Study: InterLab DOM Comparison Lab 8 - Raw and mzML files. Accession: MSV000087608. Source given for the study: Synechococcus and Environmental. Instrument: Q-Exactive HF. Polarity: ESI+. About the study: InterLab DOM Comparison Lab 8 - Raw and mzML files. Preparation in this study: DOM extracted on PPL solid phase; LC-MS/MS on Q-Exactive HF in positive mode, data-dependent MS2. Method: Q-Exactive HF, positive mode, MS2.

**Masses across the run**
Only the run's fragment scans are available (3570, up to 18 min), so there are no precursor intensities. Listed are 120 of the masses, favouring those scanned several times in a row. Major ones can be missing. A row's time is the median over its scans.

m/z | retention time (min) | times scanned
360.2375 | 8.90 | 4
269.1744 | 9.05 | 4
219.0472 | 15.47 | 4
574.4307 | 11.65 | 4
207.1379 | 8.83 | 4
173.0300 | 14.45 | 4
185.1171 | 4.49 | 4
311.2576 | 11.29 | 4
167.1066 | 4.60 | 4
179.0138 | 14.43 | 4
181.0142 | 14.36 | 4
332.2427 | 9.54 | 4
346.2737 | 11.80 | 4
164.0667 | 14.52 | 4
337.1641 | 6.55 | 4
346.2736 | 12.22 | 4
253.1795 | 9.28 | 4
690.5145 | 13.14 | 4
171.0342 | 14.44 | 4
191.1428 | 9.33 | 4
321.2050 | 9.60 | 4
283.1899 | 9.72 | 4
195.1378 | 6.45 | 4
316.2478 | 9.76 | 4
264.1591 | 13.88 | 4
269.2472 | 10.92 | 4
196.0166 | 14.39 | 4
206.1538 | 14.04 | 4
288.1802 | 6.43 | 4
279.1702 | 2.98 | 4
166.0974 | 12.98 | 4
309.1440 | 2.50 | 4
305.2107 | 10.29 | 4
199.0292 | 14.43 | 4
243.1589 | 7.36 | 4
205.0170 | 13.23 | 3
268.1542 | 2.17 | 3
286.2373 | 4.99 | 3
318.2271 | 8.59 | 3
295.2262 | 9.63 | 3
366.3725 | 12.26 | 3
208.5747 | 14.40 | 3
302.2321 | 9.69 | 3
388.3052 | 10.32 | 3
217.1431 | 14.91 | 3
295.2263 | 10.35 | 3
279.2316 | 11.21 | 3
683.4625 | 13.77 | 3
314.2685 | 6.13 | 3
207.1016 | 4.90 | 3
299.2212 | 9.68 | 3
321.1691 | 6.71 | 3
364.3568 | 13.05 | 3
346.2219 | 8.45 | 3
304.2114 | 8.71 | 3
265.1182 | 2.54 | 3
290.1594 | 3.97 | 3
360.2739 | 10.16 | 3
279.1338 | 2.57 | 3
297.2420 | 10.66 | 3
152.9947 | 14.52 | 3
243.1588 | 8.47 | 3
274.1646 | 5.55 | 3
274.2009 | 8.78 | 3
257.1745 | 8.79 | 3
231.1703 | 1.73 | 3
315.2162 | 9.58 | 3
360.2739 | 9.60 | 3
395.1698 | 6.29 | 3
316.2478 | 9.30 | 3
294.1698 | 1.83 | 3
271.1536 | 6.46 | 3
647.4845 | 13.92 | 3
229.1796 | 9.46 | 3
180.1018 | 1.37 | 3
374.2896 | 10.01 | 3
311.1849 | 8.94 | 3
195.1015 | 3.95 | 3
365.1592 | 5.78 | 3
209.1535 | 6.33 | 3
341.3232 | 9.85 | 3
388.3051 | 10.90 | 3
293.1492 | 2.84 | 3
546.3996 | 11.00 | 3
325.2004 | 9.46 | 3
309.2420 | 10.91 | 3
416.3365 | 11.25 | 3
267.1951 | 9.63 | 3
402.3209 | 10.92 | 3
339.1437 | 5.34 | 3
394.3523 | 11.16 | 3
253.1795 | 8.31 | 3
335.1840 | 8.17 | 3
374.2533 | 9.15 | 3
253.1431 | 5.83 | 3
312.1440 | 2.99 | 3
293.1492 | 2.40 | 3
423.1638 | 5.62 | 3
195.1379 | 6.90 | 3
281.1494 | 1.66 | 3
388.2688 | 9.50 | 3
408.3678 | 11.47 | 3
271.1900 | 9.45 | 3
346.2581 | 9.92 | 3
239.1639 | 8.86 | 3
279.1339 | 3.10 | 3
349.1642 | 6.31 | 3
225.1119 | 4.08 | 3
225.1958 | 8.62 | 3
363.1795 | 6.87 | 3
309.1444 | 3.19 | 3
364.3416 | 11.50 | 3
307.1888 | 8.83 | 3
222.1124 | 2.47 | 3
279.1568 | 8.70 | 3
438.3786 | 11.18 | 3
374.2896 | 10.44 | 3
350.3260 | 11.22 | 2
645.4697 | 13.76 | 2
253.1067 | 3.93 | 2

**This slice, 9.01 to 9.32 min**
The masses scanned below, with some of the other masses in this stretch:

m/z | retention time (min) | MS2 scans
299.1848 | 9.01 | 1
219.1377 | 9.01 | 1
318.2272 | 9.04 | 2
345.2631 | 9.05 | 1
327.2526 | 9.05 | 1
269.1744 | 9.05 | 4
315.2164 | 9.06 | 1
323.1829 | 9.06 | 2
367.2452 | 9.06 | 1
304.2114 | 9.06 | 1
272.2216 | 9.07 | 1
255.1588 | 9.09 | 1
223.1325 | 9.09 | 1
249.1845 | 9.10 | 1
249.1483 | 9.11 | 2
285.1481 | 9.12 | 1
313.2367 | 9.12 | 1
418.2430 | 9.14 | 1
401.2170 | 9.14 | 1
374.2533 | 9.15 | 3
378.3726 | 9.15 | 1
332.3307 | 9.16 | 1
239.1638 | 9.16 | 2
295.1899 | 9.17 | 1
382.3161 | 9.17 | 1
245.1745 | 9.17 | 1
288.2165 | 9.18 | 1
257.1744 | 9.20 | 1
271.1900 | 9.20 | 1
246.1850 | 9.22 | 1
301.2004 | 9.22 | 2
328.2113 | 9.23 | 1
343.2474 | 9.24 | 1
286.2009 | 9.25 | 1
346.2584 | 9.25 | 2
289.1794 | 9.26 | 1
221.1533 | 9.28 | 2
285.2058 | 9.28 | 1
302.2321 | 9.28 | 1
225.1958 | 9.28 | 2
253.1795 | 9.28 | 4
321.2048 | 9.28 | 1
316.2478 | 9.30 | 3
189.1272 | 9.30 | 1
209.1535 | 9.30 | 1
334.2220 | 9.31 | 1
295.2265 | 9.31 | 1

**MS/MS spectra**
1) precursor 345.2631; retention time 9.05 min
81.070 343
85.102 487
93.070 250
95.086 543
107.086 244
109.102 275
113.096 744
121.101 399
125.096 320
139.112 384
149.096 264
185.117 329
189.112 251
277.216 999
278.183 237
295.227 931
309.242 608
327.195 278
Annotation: A weak lead: FA 18:1;O3 methyl ester, C19H36O5, [M+H]+.
Peak assignments: 81.070 = C6H9+ | 85.102 = C6H13+ | 93.070 = C7H9+ | 95.086 = C7H11+ | 107.086 = C8H11+ | 109.102 = C8H13+ | 113.096 = C7H13O+ | 121.101 = C9H13+ | 125.096 = C8H13O+ | 139.112 = C9H15O+ | 149.096 = C10H13O+ | 185.117 = C10H17O3+ | 189.112 = C9H17O4+ | 277.216 = C18H29O2+ | 295.227 = C18H31O3+ | 309.242 = C19H33O3+

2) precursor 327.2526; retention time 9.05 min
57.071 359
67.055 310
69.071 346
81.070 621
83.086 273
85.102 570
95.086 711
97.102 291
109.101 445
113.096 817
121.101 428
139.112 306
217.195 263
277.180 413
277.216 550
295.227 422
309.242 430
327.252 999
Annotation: The ion is C19H35O4+. Likely class: Fatty Acyls.
Peak assignments: 57.071 = C4H9+ | 67.055 = C5H7+ | 69.071 = C5H9+ | 81.070 = C6H9+ | 83.086 = C6H11+ | 85.102 = C6H13+ | 95.086 = C7H11+ | 97.102 = C7H13+ | 109.101 = C8H13+ | 113.096 = C7H13O+ | 121.101 = C9H13+ | 139.112 = C9H15O+ | 217.195 = C16H25+ | 277.216 = C18H29O2+ | 295.227 = C18H31O3+ | 309.242 = C19H33O3+ | 327.252 = C19H35O4+ (precursor)

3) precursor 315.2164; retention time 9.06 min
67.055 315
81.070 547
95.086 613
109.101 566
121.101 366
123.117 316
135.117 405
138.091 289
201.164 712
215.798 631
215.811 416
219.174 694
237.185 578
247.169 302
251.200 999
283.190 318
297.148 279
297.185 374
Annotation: Likely formula C17H30O5 ([M+H]+, ion C17H31O5+).
Peak assignments: 67.055 = C5H7+ | 81.070 = C6H9+ | 95.086 = C7H11+ | 109.101 = C8H13+ | 121.101 = C9H13+ | 123.117 = C9H15+ | 135.117 = C10H15+ | 201.164 = C15H21+ | 219.174 = C15H23O+ | 237.185 = C15H25O2+ | 247.169 = C16H23O2+ | 251.200 = C16H27O2+ | 283.190 = C16H27O4+

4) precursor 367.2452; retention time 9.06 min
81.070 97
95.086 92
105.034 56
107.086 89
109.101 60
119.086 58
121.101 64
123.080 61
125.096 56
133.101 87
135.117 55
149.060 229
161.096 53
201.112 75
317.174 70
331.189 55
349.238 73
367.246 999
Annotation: Elutes with scan 1, and the two masses fit one molecule, C19H36O5, as [M+H]+ there and [M+Na]+ here. A weak lead: FA 18:1;O3 methyl ester, C19H36O5, [M+Na]+. Another ion of the same compound would help confirm this.
Peak assignments: 81.070 = C6H9+ | 95.086 = C7H11+ | 105.034 = C7H5O+ | 107.086 = C8H11+ | 109.101 = C8H13+ | 119.086 = C9H11+ | 121.101 = C9H13+ | 123.080 = C8H11O+ | 125.096 = C8H13O+ | 133.101 = C10H13+ | 135.117 = C10H15+ | 149.060 = C9H9O2+ | 161.096 = C11H13O+ | 201.112 = C10H17O4+ | 367.246 = C19H36NaO5+ (precursor)

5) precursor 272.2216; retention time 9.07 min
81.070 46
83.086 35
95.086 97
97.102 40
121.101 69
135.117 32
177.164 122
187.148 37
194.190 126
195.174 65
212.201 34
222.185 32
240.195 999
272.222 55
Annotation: Likely formula C15H29NO3 ([M+H]+, ion C15H30NO3+).
Peak assignments: 81.070 = C6H9+ | 95.086 = C7H11+ | 121.101 = C9H13+ | 177.164 = C13H21+ | 194.190 = C13H24N+ | 195.174 = C13H23O+ | 240.195 = C14H26NO2+ | 272.222 = C15H30NO3+ (precursor)

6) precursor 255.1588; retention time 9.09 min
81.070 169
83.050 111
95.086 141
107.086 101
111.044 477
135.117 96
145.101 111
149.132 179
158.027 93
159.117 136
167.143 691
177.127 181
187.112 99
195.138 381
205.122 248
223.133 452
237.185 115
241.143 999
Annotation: The ion is C14H23O4+. May be an in-source fragment.
Peak assignments: 81.070 = C6H9+ | 83.050 = C5H7O+ | 95.086 = C7H11+ | 107.086 = C8H11+ | 111.044 = C6H7O2+ | 135.117 = C10H15+ | 145.101 = C11H13+ | 149.132 = C11H17+ | 159.117 = C12H15+ | 167.143 = C11H19O+ | 177.127 = C12H17O+ | 187.112 = C13H15O+ | 195.138 = C12H19O2+ | 205.122 = C13H17O2+ | 223.133 = C13H19O3+ | 241.143 = C13H21O4+

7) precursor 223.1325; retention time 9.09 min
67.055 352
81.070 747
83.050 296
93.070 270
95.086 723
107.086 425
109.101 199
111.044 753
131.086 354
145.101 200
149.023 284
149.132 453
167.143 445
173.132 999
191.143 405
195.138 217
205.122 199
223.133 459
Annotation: The ion is C13H19O3+. May be an in-source fragment.
Peak assignments: 67.055 = C5H7+ | 81.070 = C6H9+ | 83.050 = C5H7O+ | 93.070 = C7H9+ | 95.086 = C7H11+ | 107.086 = C8H11+ | 109.101 = C8H13+ | 111.044 = C6H7O2+ | 131.086 = C10H11+ | 145.101 = C11H13+ | 149.132 = C11H17+ | 167.143 = C11H19O+ | 195.138 = C12H19O2+ | 205.122 = C13H17O2+ | 223.133 = C13H19O3+ (precursor)

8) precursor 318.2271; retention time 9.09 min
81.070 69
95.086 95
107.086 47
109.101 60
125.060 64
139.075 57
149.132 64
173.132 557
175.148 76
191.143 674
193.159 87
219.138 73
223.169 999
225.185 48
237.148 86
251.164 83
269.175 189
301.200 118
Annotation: The ion is C16H32NO5+.
Peak assignments: 81.070 = C6H9+ | 95.086 = C7H11+ | 107.086 = C8H11+ | 109.101 = C8H13+ | 125.060 = C7H9O2+ | 139.075 = C8H11O2+ | 149.132 = C11H17+ | 173.132 = C13H17+ | 175.148 = C13H19+ | 191.143 = C13H19O+ | 193.159 = C13H21O+ | 219.138 = C14H19O2+ | 223.169 = C14H23O2+ | 225.185 = C14H25O2+ | 237.148 = C14H21O3+ | 251.164 = C15H23O3+ | 269.175 = C15H25O4+ | 301.200 = C16H29O5+

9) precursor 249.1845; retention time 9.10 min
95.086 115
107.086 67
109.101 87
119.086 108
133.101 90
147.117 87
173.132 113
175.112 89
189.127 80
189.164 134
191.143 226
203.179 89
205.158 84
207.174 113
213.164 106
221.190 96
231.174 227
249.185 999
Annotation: The ion is C16H25O2+.
Peak assignments: 95.086 = C7H11+ | 107.086 = C8H11+ | 109.101 = C8H13+ | 119.086 = C9H11+ | 133.101 = C10H13+ | 147.117 = C11H15+ | 173.132 = C13H17+ | 175.112 = C12H15O+ | 189.127 = C13H17O+ | 189.164 = C14H21+ | 191.143 = C13H19O+ | 203.179 = C15H23+ | 205.158 = C14H21O+ | 207.174 = C14H23O+ | 213.164 = C16H21+ | 221.190 = C15H25O+ | 231.174 = C16H23O+ | 249.185 = C16H25O2+ (precursor)

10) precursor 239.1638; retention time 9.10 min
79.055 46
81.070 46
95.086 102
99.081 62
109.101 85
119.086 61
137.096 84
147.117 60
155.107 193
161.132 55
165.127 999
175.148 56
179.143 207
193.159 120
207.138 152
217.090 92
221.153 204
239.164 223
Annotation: Likely formula C14H22O3 ([M+H]+, ion C14H23O3+).
Peak assignments: 79.055 = C6H7+ | 81.070 = C6H9+ | 95.086 = C7H11+ | 99.081 = C6H11O+ | 109.101 = C8H13+ | 119.086 = C9H11+ | 137.096 = C9H13O+ | 147.117 = C11H15+ | 155.107 = C9H15O2+ | 161.132 = C12H17+ | 165.127 = C11H17O+ | 175.148 = C13H19+ | 179.143 = C12H19O+ | 193.159 = C13H21O+ | 207.138 = C13H19O2+ | 221.153 = C14H21O2+ | 239.164 = C14H23O3+ (precursor)

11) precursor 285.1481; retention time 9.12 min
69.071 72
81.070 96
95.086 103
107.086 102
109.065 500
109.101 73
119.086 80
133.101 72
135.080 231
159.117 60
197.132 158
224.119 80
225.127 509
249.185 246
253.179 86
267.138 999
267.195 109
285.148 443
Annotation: The ion is C18H21O3+.
Peak assignments: 69.071 = C5H9+ | 81.070 = C6H9+ | 95.086 = C7H11+ | 107.086 = C8H11+ | 109.065 = C7H9O+ | 109.101 = C8H13+ | 119.086 = C9H11+ | 133.101 = C10H13+ | 135.080 = C9H11O+ | 159.117 = C12H15+ | 197.132 = C15H17+ | 225.127 = C16H17O+ | 267.138 = C18H19O2+ | 285.148 = C18H21O3+ (precursor)

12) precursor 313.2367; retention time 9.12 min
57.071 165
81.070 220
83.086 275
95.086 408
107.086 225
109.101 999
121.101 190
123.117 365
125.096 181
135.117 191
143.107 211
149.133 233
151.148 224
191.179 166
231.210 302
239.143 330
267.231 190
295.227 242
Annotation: Likely formula C18H32O4 ([M+H]+, ion C18H33O4+).
Peak assignments: 57.071 = C4H9+ | 81.070 = C6H9+ | 83.086 = C6H11+ | 95.086 = C7H11+ | 107.086 = C8H11+ | 109.101 = C8H13+ | 121.101 = C9H13+ | 123.117 = C9H15+ | 125.096 = C8H13O+ | 135.117 = C10H15+ | 143.107 = C8H15O2+ | 149.133 = C11H17+ | 151.148 = C11H19+ | 191.179 = C14H23+ | 231.210 = C17H27+ | 267.231 = C17H31O2+ | 295.227 = C18H31O3+

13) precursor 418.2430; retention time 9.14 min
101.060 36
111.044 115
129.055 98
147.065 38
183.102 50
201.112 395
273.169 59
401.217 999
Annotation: Likely (AA-BD)2 cylic, O=C1CCCCC(=O)OCCCCOC(=O)CCCCC(=O)OCCCCO1 (C20H32O8, [M+NH4]+). Likely class: Carboxylic acids and derivatives.
Peak assignments: 111.044 = C6H7O2+ | 129.055 = C6H9O3+ | 183.102 = C10H15O3+ | 201.112 = C10H17O4+ | 273.169 = C14H25O5+ | 401.217 = C20H33O8+
Possible structures for C20H32O8 [M+NH4]+ (probability): 0.70 (AA-BD)2 cylic, O=C1CCCCC(=O)OCCCCOC(=O)CCCCC(=O)OCCCCO1 | 0.30 other

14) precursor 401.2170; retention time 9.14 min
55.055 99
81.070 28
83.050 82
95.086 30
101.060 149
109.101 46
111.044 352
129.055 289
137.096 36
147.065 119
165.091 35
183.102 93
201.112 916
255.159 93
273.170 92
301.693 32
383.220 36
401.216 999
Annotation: Elutes with scan 13, and the two masses fit one molecule, C20H32O8, as [M+NH4]+ there and [M+H]+ here. The ion is then C20H33O8+.
Peak assignments: 55.055 = C4H7+ | 83.050 = C5H7O+ | 101.060 = C5H9O2+ | 109.101 = C8H13+ | 111.044 = C6H7O2+ | 129.055 = C6H9O3+ | 147.065 = C6H11O4+ | 183.102 = C10H15O3+ | 201.112 = C10H17O4+ | 255.159 = C14H23O4+ | 273.170 = C14H25O5+ | 401.216 = C20H33O8+ (precursor)

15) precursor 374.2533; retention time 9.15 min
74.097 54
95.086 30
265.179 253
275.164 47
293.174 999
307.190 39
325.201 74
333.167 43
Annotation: Likely formula C19H32O6 ([M+NH4]+, ion C19H36NO6+).
Peak assignments: 265.179 = C16H25O3+ | 275.164 = C17H23O3+ | 293.174 = C17H25O4+ | 325.201 = C18H29O5+

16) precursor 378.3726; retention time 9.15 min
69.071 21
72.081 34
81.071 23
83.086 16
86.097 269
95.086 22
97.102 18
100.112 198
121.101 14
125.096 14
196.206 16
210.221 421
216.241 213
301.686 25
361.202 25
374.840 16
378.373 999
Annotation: Ion formula probably C25H48NO+.
Peak assignments: 69.071 = C5H9+ | 72.081 = C4H10N+ | 81.071 = C6H9+ | 86.097 = C5H12N+ | 95.086 = C7H11+ | 97.102 = C7H13+ | 100.112 = C6H14N+ | 210.221 = C14H28N+ | 378.373 = C25H48NO+ (precursor)

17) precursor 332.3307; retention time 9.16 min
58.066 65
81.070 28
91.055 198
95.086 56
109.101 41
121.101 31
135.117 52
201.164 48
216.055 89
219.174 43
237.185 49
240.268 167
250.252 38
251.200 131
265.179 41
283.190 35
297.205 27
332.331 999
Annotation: The ion is C23H42N+. Likely class: Benzene and substituted derivatives.
Peak assignments: 58.066 = C3H8N+ | 81.070 = C6H9+ | 91.055 = C7H7+ | 95.086 = C7H11+ | 109.101 = C8H13+ | 121.101 = C9H13+ | 135.117 = C10H15+ | 240.268 = C16H34N+ | 250.252 = C17H32N+ | 332.331 = C23H42N+ (precursor)

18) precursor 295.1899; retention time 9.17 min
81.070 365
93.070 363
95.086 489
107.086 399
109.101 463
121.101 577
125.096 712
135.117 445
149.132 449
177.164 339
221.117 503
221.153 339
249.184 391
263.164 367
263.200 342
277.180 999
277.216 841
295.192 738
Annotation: The ion is C17H27O4+.
Peak assignments: 81.070 = C6H9+ | 93.070 = C7H9+ | 95.086 = C7H11+ | 107.086 = C8H11+ | 109.101 = C8H13+ | 121.101 = C9H13+ | 125.096 = C8H13O+ | 135.117 = C10H15+ | 149.132 = C11H17+ | 177.164 = C13H21+ | 221.117 = C13H17O3+ | 221.153 = C14H21O2+ | 249.184 = C16H25O2+ | 263.164 = C16H23O3+ | 277.180 = C17H25O3+ | 295.192 = C17H27O4+ (precursor)

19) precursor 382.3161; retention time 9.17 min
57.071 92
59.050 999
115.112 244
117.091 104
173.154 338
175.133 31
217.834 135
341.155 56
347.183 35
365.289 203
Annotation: Likely formula C19H40O6 ([M+NH4]+, ion C19H44NO6+). Likely class: Organooxygen compounds.
Peak assignments: 57.071 = C4H9+ | 59.050 = C3H7O+ | 115.112 = C7H15O+ | 117.091 = C6H13O2+ | 173.154 = C10H21O2+ | 365.289 = C19H41O6+
Possible structures for C19H40O6 [M+NH4]+ (probability): 0.21 5,8,11,14-tetramethyl-4,7,10,13,16-pentaoxaicosan-2-ol, CCCCOCC(C)OCC(C)OCC(C)OCC(C)OCC(C)O | 0.10 CCCCOC(C)COC(C)COC(C)COC(C)COC(C)CO | 0.06 CC(C)COC(C)COC(C)COC(C)COC(C)COC(C)CO | 0.63 other

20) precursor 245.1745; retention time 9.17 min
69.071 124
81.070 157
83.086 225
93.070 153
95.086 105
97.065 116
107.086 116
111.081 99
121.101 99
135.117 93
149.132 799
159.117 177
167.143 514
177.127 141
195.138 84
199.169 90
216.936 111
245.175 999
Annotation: Level 3: related to the [M+H]+ ion of Dodecanedioic acid, O=C(O)CCCCCCCCCCC(=O)O, with +CH2 (+14.0157 Da). That gives C13H24O4 ([M+H]+). Probably one more CH2 (methylated form or homolog); the site is not known. The formula is firmer than the structure.
Peak assignments: 69.071 = C5H9+ | 81.070 = C6H9+ | 83.086 = C6H11+ | 93.070 = C7H9+ | 95.086 = C7H11+ | 97.065 = C6H9O+ | 107.086 = C8H11+ | 111.081 = C7H11O+ | 121.101 = C9H13+ | 135.117 = C10H15+ | 149.132 = C11H17+ | 159.117 = C12H15+ | 167.143 = C11H19O+ | 177.127 = C12H17O+ | 195.138 = C12H19O2+ | 199.169 = C12H23O2+ | 245.175 = C13H25O4+ (precursor)

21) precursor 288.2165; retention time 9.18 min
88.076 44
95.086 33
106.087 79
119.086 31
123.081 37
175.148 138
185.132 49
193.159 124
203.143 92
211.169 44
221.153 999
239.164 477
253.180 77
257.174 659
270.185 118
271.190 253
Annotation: The ion is C15H30NO4+.
Peak assignments: 175.148 = C13H19+ | 185.132 = C14H17+ | 193.159 = C13H21O+ | 203.143 = C14H19O+ | 211.169 = C13H23O2+ | 221.153 = C14H21O2+ | 239.164 = C14H23O3+ | 253.180 = C15H25O3+ | 257.174 = C14H25O4+ | 271.190 = C15H27O4+

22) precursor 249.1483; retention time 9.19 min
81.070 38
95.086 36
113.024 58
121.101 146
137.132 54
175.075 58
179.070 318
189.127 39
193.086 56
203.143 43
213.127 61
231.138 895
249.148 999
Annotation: Likely formula C15H20O3 ([M+H]+, ion C15H21O3+).
Peak assignments: 81.070 = C6H9+ | 113.024 = C5H5O3+ | 121.101 = C9H13+ | 137.132 = C10H17+ | 175.075 = C11H11O2+ | 179.070 = C10H11O3+ | 189.127 = C13H17O+ | 193.086 = C11H13O3+ | 203.143 = C14H19O+ | 213.127 = C15H17O+ | 231.138 = C15H19O2+ | 249.148 = C15H21O3+ (precursor)

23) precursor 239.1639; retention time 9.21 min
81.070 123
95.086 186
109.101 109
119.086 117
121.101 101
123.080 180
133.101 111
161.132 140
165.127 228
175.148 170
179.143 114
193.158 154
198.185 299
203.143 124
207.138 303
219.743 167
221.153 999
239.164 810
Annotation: The ion is C14H23O3+.
Peak assignments: 81.070 = C6H9+ | 95.086 = C7H11+ | 109.101 = C8H13+ | 119.086 = C9H11+ | 121.101 = C9H13+ | 123.080 = C8H11O+ | 133.101 = C10H13+ | 161.132 = C12H17+ | 165.127 = C11H17O+ | 175.148 = C13H19+ | 179.143 = C12H19O+ | 193.158 = C13H21O+ | 203.143 = C14H19O+ | 207.138 = C13H19O2+ | 221.153 = C14H21O2+ | 239.164 = C14H23O3+ (precursor)

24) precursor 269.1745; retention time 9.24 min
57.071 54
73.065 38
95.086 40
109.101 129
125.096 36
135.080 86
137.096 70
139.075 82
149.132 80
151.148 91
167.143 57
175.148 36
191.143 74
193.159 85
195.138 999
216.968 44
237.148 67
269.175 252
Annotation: The ion is C15H25O4+.
Peak assignments: 57.071 = C4H9+ | 109.101 = C8H13+ | 135.080 = C9H11O+ | 137.096 = C9H13O+ | 139.075 = C8H11O2+ | 149.132 = C11H17+ | 151.148 = C11H19+ | 167.143 = C11H19O+ | 191.143 = C13H19O+ | 193.159 = C13H21O+ | 195.138 = C12H19O2+ | 237.148 = C14H21O3+ | 269.175 = C15H25O4+ (precursor)

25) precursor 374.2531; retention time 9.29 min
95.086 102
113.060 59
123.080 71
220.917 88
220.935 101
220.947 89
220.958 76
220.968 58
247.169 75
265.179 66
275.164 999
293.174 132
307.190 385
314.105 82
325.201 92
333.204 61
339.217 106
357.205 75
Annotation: Likely formula C19H32O6 ([M+NH4]+, ion C19H36NO6+).
Peak assignments: 95.086 = C7H11+ | 113.060 = C6H9O2+ | 123.080 = C8H11O+ | 247.169 = C16H23O2+ | 265.179 = C16H25O3+ | 275.164 = C17H23O3+ | 293.174 = C17H25O4+ | 307.190 = C18H27O4+ | 325.201 = C18H29O5+ | 339.217 = C19H31O5+

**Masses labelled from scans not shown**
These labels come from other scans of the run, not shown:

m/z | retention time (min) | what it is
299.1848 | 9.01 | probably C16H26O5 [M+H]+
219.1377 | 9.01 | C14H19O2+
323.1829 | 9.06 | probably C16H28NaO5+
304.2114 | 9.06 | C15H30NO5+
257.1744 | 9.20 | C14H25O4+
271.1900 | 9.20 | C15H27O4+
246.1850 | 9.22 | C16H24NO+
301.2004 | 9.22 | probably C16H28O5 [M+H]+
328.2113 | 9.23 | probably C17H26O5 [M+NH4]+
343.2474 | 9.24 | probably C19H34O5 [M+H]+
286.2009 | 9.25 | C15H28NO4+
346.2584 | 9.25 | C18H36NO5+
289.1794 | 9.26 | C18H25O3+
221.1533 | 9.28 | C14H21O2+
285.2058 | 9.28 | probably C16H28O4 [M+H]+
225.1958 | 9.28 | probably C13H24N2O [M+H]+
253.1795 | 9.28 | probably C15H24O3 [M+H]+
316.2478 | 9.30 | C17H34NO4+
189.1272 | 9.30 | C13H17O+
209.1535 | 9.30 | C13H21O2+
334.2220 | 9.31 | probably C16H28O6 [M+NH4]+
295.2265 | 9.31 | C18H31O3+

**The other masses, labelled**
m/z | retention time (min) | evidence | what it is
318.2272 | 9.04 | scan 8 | C16H32NO5+
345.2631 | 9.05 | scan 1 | tentatively FA 18:1;O3 methyl ester, C19H36O5 [M+H]+
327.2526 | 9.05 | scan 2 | C19H35O4+
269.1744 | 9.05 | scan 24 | C15H25O4+
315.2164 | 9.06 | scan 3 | probably C17H30O5 [M+H]+
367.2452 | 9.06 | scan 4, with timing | probably [M+Na]+ of the molecule that gives 345.2631 (tentatively FA 18:1;O3 methyl ester)
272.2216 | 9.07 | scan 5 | probably C15H29NO3 [M+H]+
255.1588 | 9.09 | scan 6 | C14H23O4+
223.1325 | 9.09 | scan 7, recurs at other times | C13H19O3+ (perhaps background, or a peak's tail)
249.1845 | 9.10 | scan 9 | C16H25O2+
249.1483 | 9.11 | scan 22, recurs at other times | probably C15H20O3 [M+H]+ (perhaps background, or a peak's tail)
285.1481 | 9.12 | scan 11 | C18H21O3+
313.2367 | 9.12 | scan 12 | probably C18H32O4 [M+H]+
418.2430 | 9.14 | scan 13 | likely (AA-BD)2 cylic, C20H32O8 [M+NH4]+, usually a lab contaminant
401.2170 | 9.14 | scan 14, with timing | probably [M+H]+ of the molecule that gives 418.2430 (likely (AA-BD)2 cylic), usually a lab contaminant
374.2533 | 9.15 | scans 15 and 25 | probably C19H32O6 [M+NH4]+
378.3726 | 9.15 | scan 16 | tentatively C25H48NO+
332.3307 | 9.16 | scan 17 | C23H42N+
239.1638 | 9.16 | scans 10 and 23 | probably C14H22O3 [M+H]+
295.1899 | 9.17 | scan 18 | C17H27O4+
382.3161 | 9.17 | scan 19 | probably C19H40O6 [M+NH4]+
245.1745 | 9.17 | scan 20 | probably C13H24O4 [M+H]+
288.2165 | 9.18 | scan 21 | C15H30NO4+
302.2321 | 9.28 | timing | probably [M+NH4]+ of the molecule that gives 285.2058 (C16H28O4)
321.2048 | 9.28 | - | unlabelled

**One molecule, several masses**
- At 9.05 min, 2 masses probably come from one molecule, tentatively FA 18:1;O3 methyl ester (C19H36O5): 345.2631 [M+H]+ and 367.2452 [M+Na]+.
- At 9.14 min, 2 masses probably come from one molecule, likely (AA-BD)2 cylic (C20H32O8), usually a lab contaminant: 418.2430 [M+NH4]+ and 401.2170 [M+H]+.
- At 9.28 min, 2 masses probably come from one molecule, C16H28O4: 285.2058 [M+H]+ and 302.2321 [M+NH4]+.